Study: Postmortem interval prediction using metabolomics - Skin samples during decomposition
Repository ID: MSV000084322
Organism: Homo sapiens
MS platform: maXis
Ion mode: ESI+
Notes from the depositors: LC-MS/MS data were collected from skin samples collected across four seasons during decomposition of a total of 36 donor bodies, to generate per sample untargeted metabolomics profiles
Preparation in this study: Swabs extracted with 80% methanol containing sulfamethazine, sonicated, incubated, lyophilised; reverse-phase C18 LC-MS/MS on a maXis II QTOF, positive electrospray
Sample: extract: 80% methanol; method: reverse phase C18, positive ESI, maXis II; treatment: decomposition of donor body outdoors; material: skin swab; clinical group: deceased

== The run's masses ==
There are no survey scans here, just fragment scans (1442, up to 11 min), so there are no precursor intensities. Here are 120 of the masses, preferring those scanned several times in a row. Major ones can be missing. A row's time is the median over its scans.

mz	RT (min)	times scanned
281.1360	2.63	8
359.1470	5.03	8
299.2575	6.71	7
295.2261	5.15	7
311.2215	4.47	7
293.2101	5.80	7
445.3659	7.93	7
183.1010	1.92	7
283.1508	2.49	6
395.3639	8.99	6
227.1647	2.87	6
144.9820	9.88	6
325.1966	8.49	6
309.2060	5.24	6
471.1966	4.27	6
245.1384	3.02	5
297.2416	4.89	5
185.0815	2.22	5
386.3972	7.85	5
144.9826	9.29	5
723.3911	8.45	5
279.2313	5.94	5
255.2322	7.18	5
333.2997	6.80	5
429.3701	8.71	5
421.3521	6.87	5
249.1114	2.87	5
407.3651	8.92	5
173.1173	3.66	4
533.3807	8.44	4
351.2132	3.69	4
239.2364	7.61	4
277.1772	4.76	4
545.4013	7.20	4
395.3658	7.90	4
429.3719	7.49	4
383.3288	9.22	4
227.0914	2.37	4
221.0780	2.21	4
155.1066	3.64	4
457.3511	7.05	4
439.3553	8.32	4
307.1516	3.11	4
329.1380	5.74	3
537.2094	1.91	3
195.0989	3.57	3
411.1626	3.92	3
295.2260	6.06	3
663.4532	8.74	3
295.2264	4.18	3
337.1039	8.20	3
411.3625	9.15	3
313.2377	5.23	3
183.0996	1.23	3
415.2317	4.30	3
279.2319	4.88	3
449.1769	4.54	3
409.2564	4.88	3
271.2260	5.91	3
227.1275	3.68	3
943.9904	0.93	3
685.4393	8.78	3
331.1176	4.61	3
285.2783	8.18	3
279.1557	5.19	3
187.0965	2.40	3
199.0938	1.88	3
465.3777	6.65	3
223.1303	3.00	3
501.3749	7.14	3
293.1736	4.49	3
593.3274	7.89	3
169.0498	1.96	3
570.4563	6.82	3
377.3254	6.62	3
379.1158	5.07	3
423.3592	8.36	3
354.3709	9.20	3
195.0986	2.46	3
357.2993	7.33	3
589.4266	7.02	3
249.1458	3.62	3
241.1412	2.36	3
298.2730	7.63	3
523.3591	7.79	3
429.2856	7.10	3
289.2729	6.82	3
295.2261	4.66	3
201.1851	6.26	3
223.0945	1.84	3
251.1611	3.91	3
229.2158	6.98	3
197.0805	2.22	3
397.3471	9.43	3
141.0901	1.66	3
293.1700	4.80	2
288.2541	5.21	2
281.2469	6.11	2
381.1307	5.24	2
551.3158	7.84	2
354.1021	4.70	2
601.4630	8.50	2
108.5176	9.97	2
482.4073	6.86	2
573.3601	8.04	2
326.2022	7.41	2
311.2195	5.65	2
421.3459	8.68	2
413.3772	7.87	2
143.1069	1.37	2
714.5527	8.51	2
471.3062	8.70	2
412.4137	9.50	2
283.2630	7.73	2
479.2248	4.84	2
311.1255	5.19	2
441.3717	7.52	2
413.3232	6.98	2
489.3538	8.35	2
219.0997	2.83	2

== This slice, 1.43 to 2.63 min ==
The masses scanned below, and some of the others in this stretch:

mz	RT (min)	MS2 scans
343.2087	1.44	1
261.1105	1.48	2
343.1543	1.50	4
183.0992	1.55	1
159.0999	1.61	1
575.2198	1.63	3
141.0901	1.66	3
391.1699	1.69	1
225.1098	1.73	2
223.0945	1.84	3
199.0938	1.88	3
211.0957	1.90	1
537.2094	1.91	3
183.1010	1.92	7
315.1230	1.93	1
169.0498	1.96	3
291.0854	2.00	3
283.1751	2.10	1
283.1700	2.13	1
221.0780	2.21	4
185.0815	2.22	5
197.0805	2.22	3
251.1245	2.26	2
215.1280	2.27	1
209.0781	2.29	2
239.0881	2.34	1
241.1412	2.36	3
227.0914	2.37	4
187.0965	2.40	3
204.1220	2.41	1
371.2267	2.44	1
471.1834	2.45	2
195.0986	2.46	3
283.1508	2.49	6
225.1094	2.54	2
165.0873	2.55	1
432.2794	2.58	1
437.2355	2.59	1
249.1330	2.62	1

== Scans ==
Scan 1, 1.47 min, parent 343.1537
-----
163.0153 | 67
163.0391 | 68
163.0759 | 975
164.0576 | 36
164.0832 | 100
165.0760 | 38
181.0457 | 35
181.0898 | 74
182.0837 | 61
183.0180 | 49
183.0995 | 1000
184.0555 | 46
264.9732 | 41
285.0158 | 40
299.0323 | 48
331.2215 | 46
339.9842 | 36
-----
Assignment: Best ion formula, uncertain: C20H23O5+.
Annotated peaks: m/z 163.0759 C10H11O2+; m/z 163.0391 C9H7O3+

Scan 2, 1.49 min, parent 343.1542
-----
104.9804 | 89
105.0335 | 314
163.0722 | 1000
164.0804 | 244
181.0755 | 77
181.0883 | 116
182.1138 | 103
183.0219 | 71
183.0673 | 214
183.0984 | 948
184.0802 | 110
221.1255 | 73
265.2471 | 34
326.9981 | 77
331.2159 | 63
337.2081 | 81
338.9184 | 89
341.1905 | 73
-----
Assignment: Best ion formula, uncertain: C20H23O5+. This scan alone may not settle the call. Much of the strong signal is not assigned to this ion.

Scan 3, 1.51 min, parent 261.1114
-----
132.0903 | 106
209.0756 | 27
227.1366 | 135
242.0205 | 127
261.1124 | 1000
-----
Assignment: The ion is C15H17O4+. This scan alone may not settle the call.

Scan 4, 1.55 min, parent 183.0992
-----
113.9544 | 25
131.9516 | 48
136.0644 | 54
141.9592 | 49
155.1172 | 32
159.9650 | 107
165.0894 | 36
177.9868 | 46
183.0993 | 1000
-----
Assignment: Reads as inorganic or metal-containing ion. This scan alone may not settle the call.

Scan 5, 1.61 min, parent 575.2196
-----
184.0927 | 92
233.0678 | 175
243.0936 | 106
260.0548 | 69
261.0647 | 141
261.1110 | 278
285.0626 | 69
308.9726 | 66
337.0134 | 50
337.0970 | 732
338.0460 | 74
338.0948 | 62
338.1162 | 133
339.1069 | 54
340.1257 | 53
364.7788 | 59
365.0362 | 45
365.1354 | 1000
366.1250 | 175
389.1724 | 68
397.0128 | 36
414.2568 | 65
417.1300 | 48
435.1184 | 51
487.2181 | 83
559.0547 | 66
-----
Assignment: C31H36NaO9+; most likely C31H36O9 as [M+Na]+. No structure assigned. This scan alone may not settle the call.
Annotated peaks: m/z 285.0626 C12H13O8+; m/z 233.0678 C9H13O7+

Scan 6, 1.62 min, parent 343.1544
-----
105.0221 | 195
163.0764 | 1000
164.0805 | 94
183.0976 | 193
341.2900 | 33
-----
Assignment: Likely Di(propylene glycol) dibenzoate, CC(COCC(C)OC(=O)c1ccccc1)OC(=O)c1ccccc1 (C20H22O5, [M+H]+).
Annotated peaks: m/z 163.0764 C10H11O2+
Chance of each structure for C20H22O5 [M+H]+: Di(propylene glycol) dibenzoate, CC(COCC(C)OC(=O)c1ccccc1)OC(=O)c1ccccc1 0.83; not listed 0.17

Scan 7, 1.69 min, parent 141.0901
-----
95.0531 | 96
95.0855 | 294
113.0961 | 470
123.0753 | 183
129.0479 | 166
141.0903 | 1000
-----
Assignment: C8H13O2+; most likely C8H12O2 as [M+H]+. No structure assigned.
Annotated peaks: m/z 141.0903 precursor; m/z 113.0961 C7H13O+ (loss of CO); m/z 95.0855 C7H11+ (loss of CH2O2)
Chance of each structure for C8H12O2 [M+H]+: 3-ethyl-2-hydroxy-4-methylcyclopent-2-en-1-one, CCC1=C(O)C(=O)CC1C 0.27; 3,4,5-trimethylcyclopentane-1,2-dione, CC1C(=O)C(=O)C(C)C1C 0.06; 2-ethyl-4-oxocyclopentane-1-carbaldehyde, CCC1CC(=O)CC1C=O 0.05; not listed 0.62

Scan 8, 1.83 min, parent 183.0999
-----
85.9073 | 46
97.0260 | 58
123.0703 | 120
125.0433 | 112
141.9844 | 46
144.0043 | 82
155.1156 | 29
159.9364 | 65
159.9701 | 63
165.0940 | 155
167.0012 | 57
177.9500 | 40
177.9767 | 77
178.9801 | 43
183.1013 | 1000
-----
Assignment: The ion is C10H15O3+. This scan alone may not settle the call.

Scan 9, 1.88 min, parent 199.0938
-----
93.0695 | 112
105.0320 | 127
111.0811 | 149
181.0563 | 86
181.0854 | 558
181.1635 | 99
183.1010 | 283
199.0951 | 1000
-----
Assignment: Best ion formula, uncertain: C10H15O4+. This scan alone may not settle the call.
Annotated peaks: m/z 199.0951 precursor; m/z 181.0854 C10H13O3+ (loss of H2O); m/z 111.0811 C7H11O+ (loss of C3H4O3); m/z 105.0320 C7H5O+; m/z 93.0695 C7H9+
Chance of each structure for C10H14O4 [M+H]+: 3,4,5-Trimethoxybenzyl alcohol, COc1cc(CO)cc(OC)c1OC 0.11; CC1C(=O)CCC2(C)C(=O)OCC12O 0.04; not listed 0.85

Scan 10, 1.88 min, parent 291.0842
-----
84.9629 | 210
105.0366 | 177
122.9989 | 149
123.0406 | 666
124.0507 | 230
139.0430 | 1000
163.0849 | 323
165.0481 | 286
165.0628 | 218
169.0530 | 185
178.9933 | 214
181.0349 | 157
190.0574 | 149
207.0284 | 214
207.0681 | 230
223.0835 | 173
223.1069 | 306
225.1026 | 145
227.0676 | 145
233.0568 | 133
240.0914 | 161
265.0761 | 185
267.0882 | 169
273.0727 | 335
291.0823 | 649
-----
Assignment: Mass differences fit H2O to 273.0727, CH2O2 + H2O to 227.0676. No confident formula. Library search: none.

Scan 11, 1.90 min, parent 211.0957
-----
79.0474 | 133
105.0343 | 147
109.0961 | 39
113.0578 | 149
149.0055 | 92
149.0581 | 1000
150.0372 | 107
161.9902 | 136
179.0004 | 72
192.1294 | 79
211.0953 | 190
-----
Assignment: [M+H]+ of C11H14O4; best candidate, uncertain: 2-(2-Hydroxyethoxy)ethyl benzoate, O=C(OCCOCCO)c1ccccc1.
Annotated peaks: m/z 211.0953 precursor; m/z 149.0581 C9H9O2+ (loss of C2H6O2); m/z 105.0343 C7H5O+
Chance of each structure for C11H14O4 [M+H]+: 2-(2-Hydroxyethoxy)ethyl benzoate, O=C(OCCOCCO)c1ccccc1 0.63; not listed 0.37

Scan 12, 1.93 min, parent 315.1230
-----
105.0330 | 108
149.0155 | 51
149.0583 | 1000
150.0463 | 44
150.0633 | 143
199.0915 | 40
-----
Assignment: Likely Diethylene glycol dibenzoate, O=C(OCCOCCOC(=O)c1ccccc1)c1ccccc1 (C18H18O5, [M+H]+). This scan alone may not settle the call.
Annotated peaks: m/z 149.0583 C9H9O2+; m/z 105.0330 C7H5O+ benzoyl
Chance of each structure for C18H18O5 [M+H]+: Diethylene glycol dibenzoate, O=C(OCCOCCOC(=O)c1ccccc1)c1ccccc1 0.87; not listed 0.13

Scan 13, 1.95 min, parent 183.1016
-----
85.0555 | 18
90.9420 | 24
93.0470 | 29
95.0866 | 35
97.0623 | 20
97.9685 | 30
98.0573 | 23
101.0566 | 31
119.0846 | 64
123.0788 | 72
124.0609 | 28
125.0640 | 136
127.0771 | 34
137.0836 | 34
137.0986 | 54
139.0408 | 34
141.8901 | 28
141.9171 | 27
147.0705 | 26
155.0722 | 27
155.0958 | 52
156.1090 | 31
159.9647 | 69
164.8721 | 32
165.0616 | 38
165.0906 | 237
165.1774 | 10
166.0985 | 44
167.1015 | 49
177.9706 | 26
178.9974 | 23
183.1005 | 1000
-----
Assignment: C10H15O3+; most likely C10H14O3 as [M+H]+. No structure assigned.

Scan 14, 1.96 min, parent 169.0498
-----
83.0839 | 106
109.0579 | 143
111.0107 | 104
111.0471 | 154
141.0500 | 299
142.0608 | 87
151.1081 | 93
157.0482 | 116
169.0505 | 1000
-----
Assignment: The ion is C8H9O4+. This scan alone may not settle the call.

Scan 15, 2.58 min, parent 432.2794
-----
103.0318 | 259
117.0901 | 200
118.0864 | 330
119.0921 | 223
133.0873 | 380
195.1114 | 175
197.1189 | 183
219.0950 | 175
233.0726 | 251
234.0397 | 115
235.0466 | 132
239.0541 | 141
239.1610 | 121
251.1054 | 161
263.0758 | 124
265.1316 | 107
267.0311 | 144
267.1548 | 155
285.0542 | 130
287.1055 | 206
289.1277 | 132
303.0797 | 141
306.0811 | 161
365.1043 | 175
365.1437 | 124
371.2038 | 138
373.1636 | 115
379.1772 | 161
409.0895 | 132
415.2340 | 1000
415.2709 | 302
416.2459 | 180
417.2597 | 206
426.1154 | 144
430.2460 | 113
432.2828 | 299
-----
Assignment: The ion is C18H42NO10+. This scan alone may not settle the call. Much of the strong signal is not assigned to this ion.

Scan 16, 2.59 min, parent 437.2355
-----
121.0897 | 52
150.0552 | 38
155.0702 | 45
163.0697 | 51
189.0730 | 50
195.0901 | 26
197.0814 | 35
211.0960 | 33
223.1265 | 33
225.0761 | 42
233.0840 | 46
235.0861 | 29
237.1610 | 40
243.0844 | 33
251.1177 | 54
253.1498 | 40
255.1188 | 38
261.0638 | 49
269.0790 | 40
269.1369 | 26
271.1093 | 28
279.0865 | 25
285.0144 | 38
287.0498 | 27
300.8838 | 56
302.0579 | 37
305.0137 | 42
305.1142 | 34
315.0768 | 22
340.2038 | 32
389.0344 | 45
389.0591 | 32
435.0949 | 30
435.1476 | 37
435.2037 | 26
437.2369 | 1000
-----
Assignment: The ion is C18H38NaO10+. This ion alone may not settle the call.

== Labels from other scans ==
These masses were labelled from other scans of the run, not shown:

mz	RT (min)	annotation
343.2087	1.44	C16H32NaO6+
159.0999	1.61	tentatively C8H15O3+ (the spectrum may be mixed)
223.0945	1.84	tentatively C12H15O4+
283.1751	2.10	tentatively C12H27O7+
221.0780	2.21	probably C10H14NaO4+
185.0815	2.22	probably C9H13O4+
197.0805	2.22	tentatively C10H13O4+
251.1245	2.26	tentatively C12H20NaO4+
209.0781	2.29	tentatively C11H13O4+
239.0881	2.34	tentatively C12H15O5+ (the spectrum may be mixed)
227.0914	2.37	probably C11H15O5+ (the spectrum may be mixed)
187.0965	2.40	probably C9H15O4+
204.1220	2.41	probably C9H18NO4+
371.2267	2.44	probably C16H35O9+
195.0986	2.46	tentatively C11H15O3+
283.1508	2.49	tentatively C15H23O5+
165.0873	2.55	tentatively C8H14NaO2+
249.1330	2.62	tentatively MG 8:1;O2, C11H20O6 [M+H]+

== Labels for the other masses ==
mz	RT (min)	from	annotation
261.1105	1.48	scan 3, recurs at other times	probably C15H17O4+ (perhaps background, or a peak's tail)
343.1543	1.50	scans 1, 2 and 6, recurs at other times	likely Di(propylene glycol) dibenzoate, C20H22O5 [M+H]+, usually a lab contaminant (perhaps background, or a peak's tail)
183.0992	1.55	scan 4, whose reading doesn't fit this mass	unknown
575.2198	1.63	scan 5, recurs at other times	probably C31H36O9 [M+Na]+ (perhaps background, or a peak's tail)
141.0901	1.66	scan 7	probably C8H12O2 [M+H]+
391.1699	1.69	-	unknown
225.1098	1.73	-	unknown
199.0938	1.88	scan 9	tentatively C10H15O4+
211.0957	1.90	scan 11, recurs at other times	tentatively 2-(2-Hydroxyethoxy)ethyl benzoate, C11H14O4 [M+H]+, usually a lab contaminant (perhaps background, or a peak's tail)
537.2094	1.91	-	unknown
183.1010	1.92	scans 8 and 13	probably C10H14O3 [M+H]+
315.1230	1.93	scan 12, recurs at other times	likely Diethylene glycol dibenzoate, C18H18O5 [M+H]+, usually a lab contaminant (perhaps background, or a peak's tail)
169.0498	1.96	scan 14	probably C8H9O4+
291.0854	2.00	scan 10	unknown
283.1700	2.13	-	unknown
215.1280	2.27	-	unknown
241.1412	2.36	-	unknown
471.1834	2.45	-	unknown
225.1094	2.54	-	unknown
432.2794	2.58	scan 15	probably C18H42NO10+ (the spectrum may be mixed)
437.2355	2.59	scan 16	probably C18H38NaO10+